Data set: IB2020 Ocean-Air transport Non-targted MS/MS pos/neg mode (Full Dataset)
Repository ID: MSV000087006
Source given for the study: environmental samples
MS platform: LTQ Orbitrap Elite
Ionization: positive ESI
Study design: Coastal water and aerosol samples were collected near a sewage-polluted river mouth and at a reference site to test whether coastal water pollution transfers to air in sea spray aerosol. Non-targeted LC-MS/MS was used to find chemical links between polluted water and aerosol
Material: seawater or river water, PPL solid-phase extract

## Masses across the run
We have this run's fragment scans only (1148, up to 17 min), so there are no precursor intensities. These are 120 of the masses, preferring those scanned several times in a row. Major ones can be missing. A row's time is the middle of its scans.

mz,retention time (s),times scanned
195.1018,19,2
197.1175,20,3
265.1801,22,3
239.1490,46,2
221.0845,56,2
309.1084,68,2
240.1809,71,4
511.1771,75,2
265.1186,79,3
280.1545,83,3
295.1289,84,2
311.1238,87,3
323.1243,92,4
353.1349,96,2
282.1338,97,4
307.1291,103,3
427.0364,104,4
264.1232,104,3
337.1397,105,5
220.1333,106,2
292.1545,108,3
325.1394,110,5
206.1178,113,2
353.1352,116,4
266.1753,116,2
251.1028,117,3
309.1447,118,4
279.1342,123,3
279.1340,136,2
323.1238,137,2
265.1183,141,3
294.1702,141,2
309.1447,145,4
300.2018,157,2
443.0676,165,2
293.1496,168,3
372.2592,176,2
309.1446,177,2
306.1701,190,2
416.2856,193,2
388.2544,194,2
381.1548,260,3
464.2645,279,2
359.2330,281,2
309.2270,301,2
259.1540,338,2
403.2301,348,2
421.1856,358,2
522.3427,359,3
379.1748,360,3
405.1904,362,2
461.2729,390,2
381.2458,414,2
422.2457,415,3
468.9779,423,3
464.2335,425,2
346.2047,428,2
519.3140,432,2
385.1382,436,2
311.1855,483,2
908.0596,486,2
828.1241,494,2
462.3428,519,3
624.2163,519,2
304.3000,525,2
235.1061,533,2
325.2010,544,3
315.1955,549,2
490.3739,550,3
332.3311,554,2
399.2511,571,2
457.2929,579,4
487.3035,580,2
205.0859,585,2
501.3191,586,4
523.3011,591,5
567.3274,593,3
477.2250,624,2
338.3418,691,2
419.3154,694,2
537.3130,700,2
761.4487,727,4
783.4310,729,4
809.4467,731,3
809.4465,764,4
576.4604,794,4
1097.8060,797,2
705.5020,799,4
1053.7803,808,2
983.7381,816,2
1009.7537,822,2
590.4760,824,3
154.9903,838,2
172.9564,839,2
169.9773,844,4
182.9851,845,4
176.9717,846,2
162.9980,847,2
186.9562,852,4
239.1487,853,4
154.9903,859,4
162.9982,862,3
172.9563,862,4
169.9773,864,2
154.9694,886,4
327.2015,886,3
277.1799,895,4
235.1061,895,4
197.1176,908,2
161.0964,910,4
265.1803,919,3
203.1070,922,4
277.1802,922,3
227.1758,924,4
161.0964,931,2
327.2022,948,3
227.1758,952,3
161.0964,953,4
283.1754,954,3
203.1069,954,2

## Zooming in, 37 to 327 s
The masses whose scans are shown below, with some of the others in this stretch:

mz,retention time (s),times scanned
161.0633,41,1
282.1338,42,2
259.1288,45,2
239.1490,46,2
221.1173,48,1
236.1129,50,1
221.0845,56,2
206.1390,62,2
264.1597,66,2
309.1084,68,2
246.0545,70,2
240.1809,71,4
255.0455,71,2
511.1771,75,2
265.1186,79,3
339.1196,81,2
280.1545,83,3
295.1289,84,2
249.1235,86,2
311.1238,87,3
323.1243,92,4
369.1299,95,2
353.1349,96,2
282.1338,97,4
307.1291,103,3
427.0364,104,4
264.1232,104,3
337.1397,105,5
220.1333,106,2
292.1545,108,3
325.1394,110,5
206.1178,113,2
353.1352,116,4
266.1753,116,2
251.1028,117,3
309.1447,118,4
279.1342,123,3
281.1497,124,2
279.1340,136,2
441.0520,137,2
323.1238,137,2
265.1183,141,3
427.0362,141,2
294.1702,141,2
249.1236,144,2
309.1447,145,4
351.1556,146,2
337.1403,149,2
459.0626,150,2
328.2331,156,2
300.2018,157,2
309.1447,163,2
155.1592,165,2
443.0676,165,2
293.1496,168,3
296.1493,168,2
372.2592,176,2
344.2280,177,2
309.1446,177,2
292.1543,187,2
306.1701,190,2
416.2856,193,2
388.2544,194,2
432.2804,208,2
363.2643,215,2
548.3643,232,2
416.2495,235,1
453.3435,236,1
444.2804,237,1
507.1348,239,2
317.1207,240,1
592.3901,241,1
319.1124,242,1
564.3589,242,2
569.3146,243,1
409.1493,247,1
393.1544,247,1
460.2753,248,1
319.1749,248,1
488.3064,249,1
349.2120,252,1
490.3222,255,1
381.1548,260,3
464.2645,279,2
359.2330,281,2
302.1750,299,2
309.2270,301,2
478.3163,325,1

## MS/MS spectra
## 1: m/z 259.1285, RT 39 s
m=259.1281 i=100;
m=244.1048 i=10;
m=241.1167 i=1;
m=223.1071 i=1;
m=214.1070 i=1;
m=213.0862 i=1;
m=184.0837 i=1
Fragment formulas: 241.1167 C11H17N2O4+, 223.1071 C11H15N2O3+, 214.1070 C10H16NO4+, 213.0862 C9H13N2O4+. Composition C11H19N2O5+; not identified further.

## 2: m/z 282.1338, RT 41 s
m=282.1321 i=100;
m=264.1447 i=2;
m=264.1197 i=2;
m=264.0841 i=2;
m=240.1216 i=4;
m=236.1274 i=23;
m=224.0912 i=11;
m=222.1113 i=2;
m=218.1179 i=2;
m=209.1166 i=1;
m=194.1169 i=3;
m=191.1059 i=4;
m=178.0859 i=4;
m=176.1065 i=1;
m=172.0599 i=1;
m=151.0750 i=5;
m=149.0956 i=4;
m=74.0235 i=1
Fragments: 236.1274 C13H18NO3+, 224.0912 C11H14NO4+. C14H20NO5+; most likely C14H19NO5 as [M+H]+. No structure assigned. Likely class: Carboxylic acids and derivatives.
Possible structures for C14H19NO5 [M+H]+ (probability): 0.22 CC(=O)C=CC=C(C)C1CNC(C(=O)O)C1CC(=O)O (in silico); 0.78 other

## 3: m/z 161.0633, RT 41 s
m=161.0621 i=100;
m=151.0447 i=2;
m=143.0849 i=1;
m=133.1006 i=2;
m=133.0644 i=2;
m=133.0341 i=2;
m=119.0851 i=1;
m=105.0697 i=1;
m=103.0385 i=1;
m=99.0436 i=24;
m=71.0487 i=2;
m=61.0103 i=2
Composition C7H13O2S+; not identified further. Another ion of the same compound would help confirm this.

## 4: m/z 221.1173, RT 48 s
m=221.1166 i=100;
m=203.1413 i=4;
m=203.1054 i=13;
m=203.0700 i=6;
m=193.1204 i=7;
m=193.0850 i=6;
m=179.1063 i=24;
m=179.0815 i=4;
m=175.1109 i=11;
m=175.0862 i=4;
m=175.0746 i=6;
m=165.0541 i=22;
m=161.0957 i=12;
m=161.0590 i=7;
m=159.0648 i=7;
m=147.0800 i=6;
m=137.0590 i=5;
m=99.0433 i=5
Fragments: 203.1054 C13H15O2+, 179.1063 C11H15O2+, 165.0541 C9H9O3+. Composition C13H17O3+; not identified further.

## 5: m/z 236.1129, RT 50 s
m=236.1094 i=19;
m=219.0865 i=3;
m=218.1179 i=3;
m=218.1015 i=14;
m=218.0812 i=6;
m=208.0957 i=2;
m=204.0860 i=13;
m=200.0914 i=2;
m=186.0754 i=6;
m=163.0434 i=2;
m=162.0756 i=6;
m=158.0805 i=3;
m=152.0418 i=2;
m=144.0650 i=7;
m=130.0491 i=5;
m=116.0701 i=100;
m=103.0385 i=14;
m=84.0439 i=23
Assigned product ions: 218.1015 C9H16NO5+, 116.0701 C5H10NO2+, 84.0439 C4H6NO+. C9H18NO6+; most likely C9H17NO6 as [M+H]+. No structure assigned. Likely class: Carboxylic acids and derivatives.
Possible structures for C9H17NO6 [M+H]+ (probability): 0.14 COC(=O)CCC(N)C(=O)OCC(O)CO (in silico); 0.86 other

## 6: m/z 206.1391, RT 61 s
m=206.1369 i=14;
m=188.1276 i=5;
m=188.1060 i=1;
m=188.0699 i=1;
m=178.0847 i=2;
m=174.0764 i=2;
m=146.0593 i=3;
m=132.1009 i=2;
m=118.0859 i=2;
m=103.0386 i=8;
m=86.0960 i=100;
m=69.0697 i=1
Fragment formulas: 188.1276 C9H18NO3+, 103.0386 C4H7O3+, 86.0960 C5H12N+. Composition C9H20NO4+; not identified further.

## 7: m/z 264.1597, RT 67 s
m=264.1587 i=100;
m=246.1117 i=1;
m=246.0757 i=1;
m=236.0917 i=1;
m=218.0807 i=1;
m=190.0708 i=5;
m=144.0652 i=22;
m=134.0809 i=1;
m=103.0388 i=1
Composition C15H22NO3+; not identified further.

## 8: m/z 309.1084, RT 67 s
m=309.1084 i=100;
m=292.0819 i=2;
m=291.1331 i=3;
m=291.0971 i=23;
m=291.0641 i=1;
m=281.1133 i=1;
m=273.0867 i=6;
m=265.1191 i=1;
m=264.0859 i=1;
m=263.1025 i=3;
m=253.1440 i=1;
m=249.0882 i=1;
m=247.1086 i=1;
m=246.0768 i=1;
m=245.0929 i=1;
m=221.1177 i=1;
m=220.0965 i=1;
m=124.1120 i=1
Fragment formulas: 291.0971 C14H15N2O5+, 273.0867 C14H13N2O4+, 263.1025 C13H15N2O4+, 124.1120 C8H14N+. Composition C14H17N2O6+; not identified further.
Possible structures (probability): 0.21 Indicaxanthin, O=C([O-])C1=CC(=CC=[N+]2CCCC2C(=O)O)CC(C(=O)O)N1 as [M+H]+; 0.04 O=C(O)C1=NC(C(=O)O)CC(C=CNC(CCCO)C(=O)O)=C1 as [M+H-H2O]+; 0.75 other

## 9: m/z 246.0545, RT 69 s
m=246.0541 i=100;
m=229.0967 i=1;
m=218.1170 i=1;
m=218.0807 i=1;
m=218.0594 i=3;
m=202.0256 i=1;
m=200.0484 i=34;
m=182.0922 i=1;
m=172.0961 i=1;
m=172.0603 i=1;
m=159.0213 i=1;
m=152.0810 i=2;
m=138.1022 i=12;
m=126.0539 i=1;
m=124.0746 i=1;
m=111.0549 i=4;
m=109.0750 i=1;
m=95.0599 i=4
Assigned product ions: 200.0484 C7H10N3O2S+, 138.1022 C7H12N3+, 111.0549 C5H7N2O+, 95.0599 C5H7N2+. Level 4: C8H11N3O4S | [M+H]+.

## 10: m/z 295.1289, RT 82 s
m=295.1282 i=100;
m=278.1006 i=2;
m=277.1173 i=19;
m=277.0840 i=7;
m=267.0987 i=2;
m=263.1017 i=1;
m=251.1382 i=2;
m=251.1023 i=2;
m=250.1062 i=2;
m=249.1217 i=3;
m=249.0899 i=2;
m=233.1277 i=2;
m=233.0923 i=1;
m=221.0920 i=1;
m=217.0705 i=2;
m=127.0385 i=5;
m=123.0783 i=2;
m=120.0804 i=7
Assigned ions: 277.1173 C14H17N2O4+, 120.0804 C8H10N+. Composition C14H19N2O5+; not identified further.

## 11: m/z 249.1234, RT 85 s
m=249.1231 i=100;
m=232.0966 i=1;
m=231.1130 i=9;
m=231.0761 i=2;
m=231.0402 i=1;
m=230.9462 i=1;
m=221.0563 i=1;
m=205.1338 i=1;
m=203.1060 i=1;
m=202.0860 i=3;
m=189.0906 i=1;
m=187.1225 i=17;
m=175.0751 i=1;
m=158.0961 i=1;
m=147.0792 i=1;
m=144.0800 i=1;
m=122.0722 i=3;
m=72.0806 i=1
Peaks explained: 231.1130 C13H15N2O2+, 187.1225 C12H15N2+. Composition C13H17N2O3+; not identified further.

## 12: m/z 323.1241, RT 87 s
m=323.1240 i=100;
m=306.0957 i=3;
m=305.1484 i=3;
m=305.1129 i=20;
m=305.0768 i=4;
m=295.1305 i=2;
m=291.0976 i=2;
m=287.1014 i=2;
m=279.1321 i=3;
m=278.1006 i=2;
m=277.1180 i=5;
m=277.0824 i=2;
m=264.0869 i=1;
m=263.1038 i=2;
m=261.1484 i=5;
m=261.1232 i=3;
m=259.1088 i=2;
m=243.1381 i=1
Fragment formulas: 305.1129 C15H17N2O5+, 277.1180 C14H17N2O4+. Composition C15H19N2O6+; not identified further.

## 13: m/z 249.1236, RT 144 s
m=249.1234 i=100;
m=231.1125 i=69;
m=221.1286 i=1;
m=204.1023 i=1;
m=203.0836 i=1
Losses from the precursor: H2O to 231.1125. C13H17N2O3+; most likely C13H16N2O3 as [M+H]+. No structure assigned.
Possible structures for C13H16N2O3 [M+H]+ (probability): 0.09 COc1ccc(C(O)c2nccn2C)cc1OC; 0.04 Cc1nc(C2CC3CCC2O3)nc(C)c1C(=O)O; 0.87 other

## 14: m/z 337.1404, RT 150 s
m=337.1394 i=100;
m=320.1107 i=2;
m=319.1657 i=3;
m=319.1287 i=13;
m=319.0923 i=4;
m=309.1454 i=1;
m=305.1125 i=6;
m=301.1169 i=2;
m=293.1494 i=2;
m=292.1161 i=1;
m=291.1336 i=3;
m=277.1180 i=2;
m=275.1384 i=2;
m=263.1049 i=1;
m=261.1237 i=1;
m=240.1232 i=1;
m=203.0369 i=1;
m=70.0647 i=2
Losses from the precursor: H2O to 319.1287, CH4O to 305.1125, CO2 to 293.1494, CH2O2 to 291.1336. Assigned product ions: 320.1107 C16H18NO6+, 319.1287 C16H19N2O5+, 305.1125 C15H17N2O5+, 293.1494 C15H21N2O4+, 291.1336 C15H19N2O4+, 70.0647 C4H8N+. Tentative composition C16H21N2O6+.

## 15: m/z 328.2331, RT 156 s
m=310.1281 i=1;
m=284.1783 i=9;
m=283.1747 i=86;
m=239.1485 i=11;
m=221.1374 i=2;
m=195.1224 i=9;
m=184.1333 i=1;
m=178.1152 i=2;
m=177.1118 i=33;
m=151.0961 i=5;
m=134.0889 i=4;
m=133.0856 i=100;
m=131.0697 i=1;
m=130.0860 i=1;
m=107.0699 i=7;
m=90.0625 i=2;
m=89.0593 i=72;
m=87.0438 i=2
Losses from the precursor: C2H7N to 283.1747. Assigned product ions: 283.1747 C12H27O7+, 133.0856 C6H13O3+. [M+NH4]+ of C14H30O7; best candidate, uncertain: CCOCCOCCOCCOCCOCCOCCO. Likely class: Organooxygen compounds.
Possible structures for C14H30O7 [M+NH4]+ (probability): 0.62 CCOCCOCCOCCOCCOCCOCCO; 0.38 other

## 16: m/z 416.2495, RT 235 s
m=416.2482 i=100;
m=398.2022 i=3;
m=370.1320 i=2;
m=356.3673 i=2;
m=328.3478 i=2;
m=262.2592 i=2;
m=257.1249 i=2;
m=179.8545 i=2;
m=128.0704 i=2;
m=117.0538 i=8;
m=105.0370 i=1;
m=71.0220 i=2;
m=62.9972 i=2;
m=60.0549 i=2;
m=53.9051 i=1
Composition C17H38NO10+; not identified further. This scan alone may not settle the call.

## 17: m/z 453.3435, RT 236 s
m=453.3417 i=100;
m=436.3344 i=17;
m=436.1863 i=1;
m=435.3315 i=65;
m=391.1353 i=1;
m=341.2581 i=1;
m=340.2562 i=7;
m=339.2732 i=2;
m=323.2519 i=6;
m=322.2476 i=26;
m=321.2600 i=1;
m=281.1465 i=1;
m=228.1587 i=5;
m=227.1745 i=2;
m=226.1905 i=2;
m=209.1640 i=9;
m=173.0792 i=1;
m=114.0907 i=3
Losses from the precursor: H2O to 435.3315. Fragments: 435.3315 C24H43N4O3+, 322.2476 C18H32N3O2+, 228.1587 C12H22NO3+, 209.1640 C12H21N2O+. [M+H]+ of C24H44N4O4; best candidate, uncertain: O=C1CCCCCNC(=O)CCCCCNC(=O)CCCCCNC(=O)CCCCCN1. Likely class: Lactams.
Possible structures for C24H44N4O4 [M+H]+ (probability): 0.65 O=C1CCCCCNC(=O)CCCCCNC(=O)CCCCCNC(=O)CCCCCN1; 0.35 other

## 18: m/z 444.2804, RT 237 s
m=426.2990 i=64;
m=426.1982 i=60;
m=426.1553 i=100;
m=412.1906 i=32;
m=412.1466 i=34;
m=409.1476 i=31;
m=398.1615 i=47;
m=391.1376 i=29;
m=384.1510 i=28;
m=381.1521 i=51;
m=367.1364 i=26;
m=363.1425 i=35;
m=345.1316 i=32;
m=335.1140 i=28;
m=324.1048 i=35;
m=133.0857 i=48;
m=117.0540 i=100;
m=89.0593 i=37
Composition C19H42NO10+; not identified further. This scan alone may not settle the call.

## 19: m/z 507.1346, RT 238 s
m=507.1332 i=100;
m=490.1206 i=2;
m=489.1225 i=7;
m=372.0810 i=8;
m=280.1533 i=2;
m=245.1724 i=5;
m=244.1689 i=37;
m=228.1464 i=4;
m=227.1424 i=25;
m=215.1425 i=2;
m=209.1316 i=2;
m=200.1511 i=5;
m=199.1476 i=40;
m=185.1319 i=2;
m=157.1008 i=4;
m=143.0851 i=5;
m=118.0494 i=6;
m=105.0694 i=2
Losses from the precursor: H2O to 489.1225. Fragments with one fitting formula: 157.1008 C12H13+, 143.0851 C11H11+, 118.0494 C4H8NO3+. No confident formula. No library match.

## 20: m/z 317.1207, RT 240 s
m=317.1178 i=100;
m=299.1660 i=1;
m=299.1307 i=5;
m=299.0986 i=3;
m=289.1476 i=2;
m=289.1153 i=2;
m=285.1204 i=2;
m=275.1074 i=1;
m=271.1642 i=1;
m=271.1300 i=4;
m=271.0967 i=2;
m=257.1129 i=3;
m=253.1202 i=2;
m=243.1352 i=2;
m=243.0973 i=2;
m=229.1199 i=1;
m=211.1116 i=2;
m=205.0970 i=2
Reads as calcium adduct ion (CaC12H25N2O3S+).

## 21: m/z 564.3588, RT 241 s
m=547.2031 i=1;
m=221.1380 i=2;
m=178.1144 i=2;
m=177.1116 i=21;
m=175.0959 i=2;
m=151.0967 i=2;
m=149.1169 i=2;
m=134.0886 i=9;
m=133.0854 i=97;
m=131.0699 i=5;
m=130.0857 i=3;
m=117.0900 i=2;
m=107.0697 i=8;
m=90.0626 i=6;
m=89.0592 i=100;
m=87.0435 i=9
Peaks explained: 177.1116 C8H17O4+, 133.0854 C6H13O3+, 89.0592 C4H9O2+. Level 3: C24H50O13 | [M+NH4]+ | dodecaethylene glycol or isomer | O(CCOCCOCCOCCO)CCOCCOCCOCCOCCOCCOCCOCCO

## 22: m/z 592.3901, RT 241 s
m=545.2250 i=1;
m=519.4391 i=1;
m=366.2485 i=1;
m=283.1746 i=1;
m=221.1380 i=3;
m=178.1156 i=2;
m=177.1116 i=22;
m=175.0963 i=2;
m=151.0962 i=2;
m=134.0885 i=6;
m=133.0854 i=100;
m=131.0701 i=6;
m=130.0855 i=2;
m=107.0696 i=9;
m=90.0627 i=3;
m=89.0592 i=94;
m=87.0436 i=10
Assigned ions: 133.0854 C6H13O3+, 89.0592 C4H9O2+. C26H58NO13+; most likely C26H54O13 as [M+NH4]+. No structure assigned.
Possible structures for C26H54O13 [M+NH4]+ (probability): 0.43 CCOCCOCCOCCOCCOCCOCCOCCOCCOCCOCCOCCOCCO; 0.05 OCCOCCOCCOCCOCCOCCCCOCCOCCOCCOCCOCCOCCO; 0.52 other

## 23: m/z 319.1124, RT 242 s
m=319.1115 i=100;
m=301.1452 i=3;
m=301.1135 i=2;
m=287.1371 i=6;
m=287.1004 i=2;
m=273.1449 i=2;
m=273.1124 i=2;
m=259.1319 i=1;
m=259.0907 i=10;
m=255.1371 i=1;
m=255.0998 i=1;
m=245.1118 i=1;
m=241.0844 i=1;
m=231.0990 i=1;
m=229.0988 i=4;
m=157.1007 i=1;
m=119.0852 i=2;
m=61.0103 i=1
Losses from the precursor: C2H4O2 to 259.0907. Fragments with one fitting formula: 157.1007 C12H13+, 119.0852 C9H11+. No confident formula. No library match.

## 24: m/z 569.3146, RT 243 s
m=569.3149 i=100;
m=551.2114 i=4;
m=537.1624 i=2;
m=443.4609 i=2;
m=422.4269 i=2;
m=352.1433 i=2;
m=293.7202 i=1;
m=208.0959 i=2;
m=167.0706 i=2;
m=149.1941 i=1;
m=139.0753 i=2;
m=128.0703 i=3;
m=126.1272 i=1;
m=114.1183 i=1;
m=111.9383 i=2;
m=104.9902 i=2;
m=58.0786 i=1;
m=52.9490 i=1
Comes out with scan 21, and the two masses fit one molecule, C24H50O13, as [M+NH4]+ there and [M+Na]+ here. The ion is then C24H50NaO13+.

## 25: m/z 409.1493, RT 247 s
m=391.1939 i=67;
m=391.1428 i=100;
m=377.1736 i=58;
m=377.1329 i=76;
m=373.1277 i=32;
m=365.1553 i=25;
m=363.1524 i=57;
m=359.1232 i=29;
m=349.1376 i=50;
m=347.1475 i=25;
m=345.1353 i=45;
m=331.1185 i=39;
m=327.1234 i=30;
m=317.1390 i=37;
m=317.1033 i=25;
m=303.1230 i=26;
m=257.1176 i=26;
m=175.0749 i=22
Losses from the precursor: 2 H2O to 373.1277. No confident formula. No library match.

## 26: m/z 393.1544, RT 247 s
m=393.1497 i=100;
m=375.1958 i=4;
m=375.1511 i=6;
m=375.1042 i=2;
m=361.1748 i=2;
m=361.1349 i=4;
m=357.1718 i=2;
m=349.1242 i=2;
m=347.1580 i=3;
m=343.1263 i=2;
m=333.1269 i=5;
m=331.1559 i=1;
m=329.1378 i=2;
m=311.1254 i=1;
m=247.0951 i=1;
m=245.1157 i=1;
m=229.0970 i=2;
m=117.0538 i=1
Losses from the precursor: CH2O2 + H2O to 329.1378, C6H10O4 to 247.0951. Fragments with one fitting formula: 117.0538 C5H9O3+. No confident formula. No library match.

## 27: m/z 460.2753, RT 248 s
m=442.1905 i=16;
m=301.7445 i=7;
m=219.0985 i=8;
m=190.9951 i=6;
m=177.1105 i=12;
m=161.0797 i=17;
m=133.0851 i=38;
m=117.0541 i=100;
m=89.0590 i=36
Peaks explained: 133.0851 C6H13O3+, 117.0541 C5H9O3+, 89.0590 C4H9O2+. [M+NH4]+ of C19H38O11, probably COC(=O)COCCOCCOCCOCCOCCOCCOCCOCCO. Likely class: Carboxylic acids and derivatives.
Possible structures for C19H38O11 [M+NH4]+ (probability): 0.72 COC(=O)COCCOCCOCCOCCOCCOCCOCCOCCO; 0.05 O=C(O)CCOCCOCCOCCOCCOCCOCCOCCOCCO; 0.23 other

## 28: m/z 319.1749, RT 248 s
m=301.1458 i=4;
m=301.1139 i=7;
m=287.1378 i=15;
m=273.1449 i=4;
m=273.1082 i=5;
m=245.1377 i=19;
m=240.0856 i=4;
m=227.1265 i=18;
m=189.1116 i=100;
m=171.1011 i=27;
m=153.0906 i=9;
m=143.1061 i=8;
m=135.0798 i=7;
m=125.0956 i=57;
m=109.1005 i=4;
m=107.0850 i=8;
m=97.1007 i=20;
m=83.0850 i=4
Ranked ion formulas (unconfirmed): C15H27O7+, score 0.70. Top candidate: [M+H]+ of C15H26O7. Assuming C15H27O7+: fragments: 189.1116 C9H17O4+, 171.1011 C9H15O3+, 125.0956 C8H13O+. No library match.

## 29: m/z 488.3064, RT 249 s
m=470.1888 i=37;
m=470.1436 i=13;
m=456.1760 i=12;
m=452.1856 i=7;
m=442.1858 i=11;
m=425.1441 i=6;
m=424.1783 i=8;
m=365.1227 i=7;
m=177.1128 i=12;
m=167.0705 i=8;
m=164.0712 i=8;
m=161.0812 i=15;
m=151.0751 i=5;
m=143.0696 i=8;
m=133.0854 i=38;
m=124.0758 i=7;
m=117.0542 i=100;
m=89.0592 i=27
Tentative composition C21H46NO11+.

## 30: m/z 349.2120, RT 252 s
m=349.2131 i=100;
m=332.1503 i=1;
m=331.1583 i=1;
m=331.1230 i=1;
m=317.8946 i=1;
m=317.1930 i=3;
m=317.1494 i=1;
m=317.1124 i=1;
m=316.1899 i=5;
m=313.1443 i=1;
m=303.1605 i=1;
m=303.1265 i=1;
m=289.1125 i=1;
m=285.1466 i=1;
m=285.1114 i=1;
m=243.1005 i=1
Composition C19H29N2O4+; not identified further. This scan alone may not settle the call.

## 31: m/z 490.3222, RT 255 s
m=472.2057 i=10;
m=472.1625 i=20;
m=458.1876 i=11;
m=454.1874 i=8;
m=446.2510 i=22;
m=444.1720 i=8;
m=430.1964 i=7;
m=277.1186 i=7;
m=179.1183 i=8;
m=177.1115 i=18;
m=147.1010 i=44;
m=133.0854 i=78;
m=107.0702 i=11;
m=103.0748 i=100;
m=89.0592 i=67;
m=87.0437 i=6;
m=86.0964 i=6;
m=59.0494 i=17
Fragments: 133.0854 C6H13O3+, 103.0748 C5H11O2+, 89.0592 C4H9O2+. [M+NH4]+ of C21H44O11; best candidate, uncertain: COCCOCCOCCOCCOCCOCCOCCOCCOCCOCCO. Likely class: Organooxygen compounds.
Possible structures for C21H44O11 [M+NH4]+ (probability): 0.70 COCCOCCOCCOCCOCCOCCOCCOCCOCCOCCO; 0.30 other

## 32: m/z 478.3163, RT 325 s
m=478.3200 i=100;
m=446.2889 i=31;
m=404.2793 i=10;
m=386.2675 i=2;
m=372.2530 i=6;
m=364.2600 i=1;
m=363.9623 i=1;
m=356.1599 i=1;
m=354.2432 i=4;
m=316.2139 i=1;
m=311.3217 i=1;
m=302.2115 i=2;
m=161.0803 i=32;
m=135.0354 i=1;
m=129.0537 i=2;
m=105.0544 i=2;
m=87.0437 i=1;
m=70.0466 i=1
Losses from the precursor: CH4O to 446.2889. Ranked ion formulas (unconfirmed): C27H44NO6+, score 0.73. Assuming C27H44NO6+: fragment formulas: 446.2889 C26H40NO5+, 161.0803 C7H13O4+. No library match.

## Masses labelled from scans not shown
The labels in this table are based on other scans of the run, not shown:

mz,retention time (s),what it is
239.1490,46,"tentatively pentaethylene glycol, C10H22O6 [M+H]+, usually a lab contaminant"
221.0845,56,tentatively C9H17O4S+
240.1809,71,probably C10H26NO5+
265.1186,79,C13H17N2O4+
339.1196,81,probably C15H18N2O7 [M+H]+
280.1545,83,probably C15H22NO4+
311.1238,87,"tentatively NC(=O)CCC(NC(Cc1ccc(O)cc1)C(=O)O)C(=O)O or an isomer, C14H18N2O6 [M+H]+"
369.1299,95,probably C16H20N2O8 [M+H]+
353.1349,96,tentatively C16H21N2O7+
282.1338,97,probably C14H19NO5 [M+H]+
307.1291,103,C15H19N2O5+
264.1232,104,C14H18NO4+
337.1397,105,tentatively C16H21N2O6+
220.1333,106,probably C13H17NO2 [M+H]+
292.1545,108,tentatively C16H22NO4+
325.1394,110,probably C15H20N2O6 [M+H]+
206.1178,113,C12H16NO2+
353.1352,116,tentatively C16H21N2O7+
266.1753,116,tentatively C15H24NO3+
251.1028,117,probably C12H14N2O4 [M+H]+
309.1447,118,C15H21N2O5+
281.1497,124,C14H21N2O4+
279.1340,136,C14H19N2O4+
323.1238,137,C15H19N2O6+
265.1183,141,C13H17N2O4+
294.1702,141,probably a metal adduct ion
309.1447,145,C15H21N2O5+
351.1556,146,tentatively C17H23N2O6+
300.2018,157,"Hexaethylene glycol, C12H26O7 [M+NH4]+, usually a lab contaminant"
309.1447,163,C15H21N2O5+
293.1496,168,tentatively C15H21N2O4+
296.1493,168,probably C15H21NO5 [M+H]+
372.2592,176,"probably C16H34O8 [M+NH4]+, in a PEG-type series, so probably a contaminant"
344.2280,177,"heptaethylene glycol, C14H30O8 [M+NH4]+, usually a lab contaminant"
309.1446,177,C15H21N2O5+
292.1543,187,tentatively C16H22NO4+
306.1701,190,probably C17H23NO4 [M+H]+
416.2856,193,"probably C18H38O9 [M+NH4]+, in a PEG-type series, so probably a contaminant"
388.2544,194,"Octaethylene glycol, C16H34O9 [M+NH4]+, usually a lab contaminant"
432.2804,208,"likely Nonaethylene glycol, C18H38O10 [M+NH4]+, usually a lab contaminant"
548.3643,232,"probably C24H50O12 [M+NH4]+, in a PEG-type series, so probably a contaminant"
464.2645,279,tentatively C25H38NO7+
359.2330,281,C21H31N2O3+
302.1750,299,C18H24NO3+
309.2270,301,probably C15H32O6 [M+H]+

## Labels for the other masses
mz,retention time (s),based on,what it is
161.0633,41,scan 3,probably C7H13O2S+
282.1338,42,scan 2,probably C14H19NO5 [M+H]+
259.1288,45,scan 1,C11H19N2O5+
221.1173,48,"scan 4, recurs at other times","C13H17O3+ (perhaps background, or a peak's tail)"
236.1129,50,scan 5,probably C9H17NO6 [M+H]+
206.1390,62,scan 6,C9H20NO4+
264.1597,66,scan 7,C15H22NO3+
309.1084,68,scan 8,C14H17N2O6+
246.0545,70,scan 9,probably C8H11N3O4S [M+H]+
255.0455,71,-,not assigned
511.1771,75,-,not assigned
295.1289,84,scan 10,C14H19N2O5+
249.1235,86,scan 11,C13H17N2O3+
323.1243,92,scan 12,C15H19N2O6+
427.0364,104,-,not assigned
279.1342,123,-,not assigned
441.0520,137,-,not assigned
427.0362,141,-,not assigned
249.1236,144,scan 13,probably C13H16N2O3 [M+H]+
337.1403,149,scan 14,tentatively C16H21N2O6+
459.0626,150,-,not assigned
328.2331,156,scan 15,"tentatively CCOCCOCCOCCOCCOCCOCCO, C14H30O7 [M+NH4]+, usually a lab contaminant"
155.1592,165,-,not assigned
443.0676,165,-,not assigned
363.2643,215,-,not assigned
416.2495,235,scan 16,probably C17H38NO10+
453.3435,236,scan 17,"tentatively O=C1CCCCCNC(=O)CCCCCNC(=O)CCCCCNC(=O)CCCCCN1, C24H44N4O4 [M+H]+, usually a lab contaminant"
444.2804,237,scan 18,probably C19H42NO10+
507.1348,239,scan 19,not assigned
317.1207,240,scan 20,probably a calcium adduct ion
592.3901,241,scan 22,"probably C26H54O13 [M+NH4]+, in a PEG-type series, so probably a contaminant"
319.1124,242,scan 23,not assigned
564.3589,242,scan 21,"tentatively dodecaethylene glycol or an isomer, C24H50O13 [M+NH4]+, usually a lab contaminant"
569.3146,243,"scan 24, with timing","probably [M+Na]+ of the molecule that gives 564.3589 (tentatively dodecaethylene glycol or an isomer), usually a lab contaminant"
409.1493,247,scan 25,not assigned
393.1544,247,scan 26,not assigned
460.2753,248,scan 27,"likely COC(=O)COCCOCCOCCOCCOCCOCCOCCOCCO, C19H38O11 [M+NH4]+, usually a lab contaminant"
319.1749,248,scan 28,not assigned
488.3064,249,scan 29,tentatively C21H46NO11+
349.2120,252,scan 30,probably C19H29N2O4+
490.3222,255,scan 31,"tentatively COCCOCCOCCOCCOCCOCCOCCOCCOCCOCCO, C21H44O11 [M+NH4]+, usually a lab contaminant"
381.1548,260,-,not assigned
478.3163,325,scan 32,not assigned

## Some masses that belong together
- At 242 s, 2 masses probably come from one molecule, tentatively dodecaethylene glycol or an isomer (C24H50O13), usually a lab contaminant: 564.3589 [M+NH4]+ and 569.3146 [M+Na]+.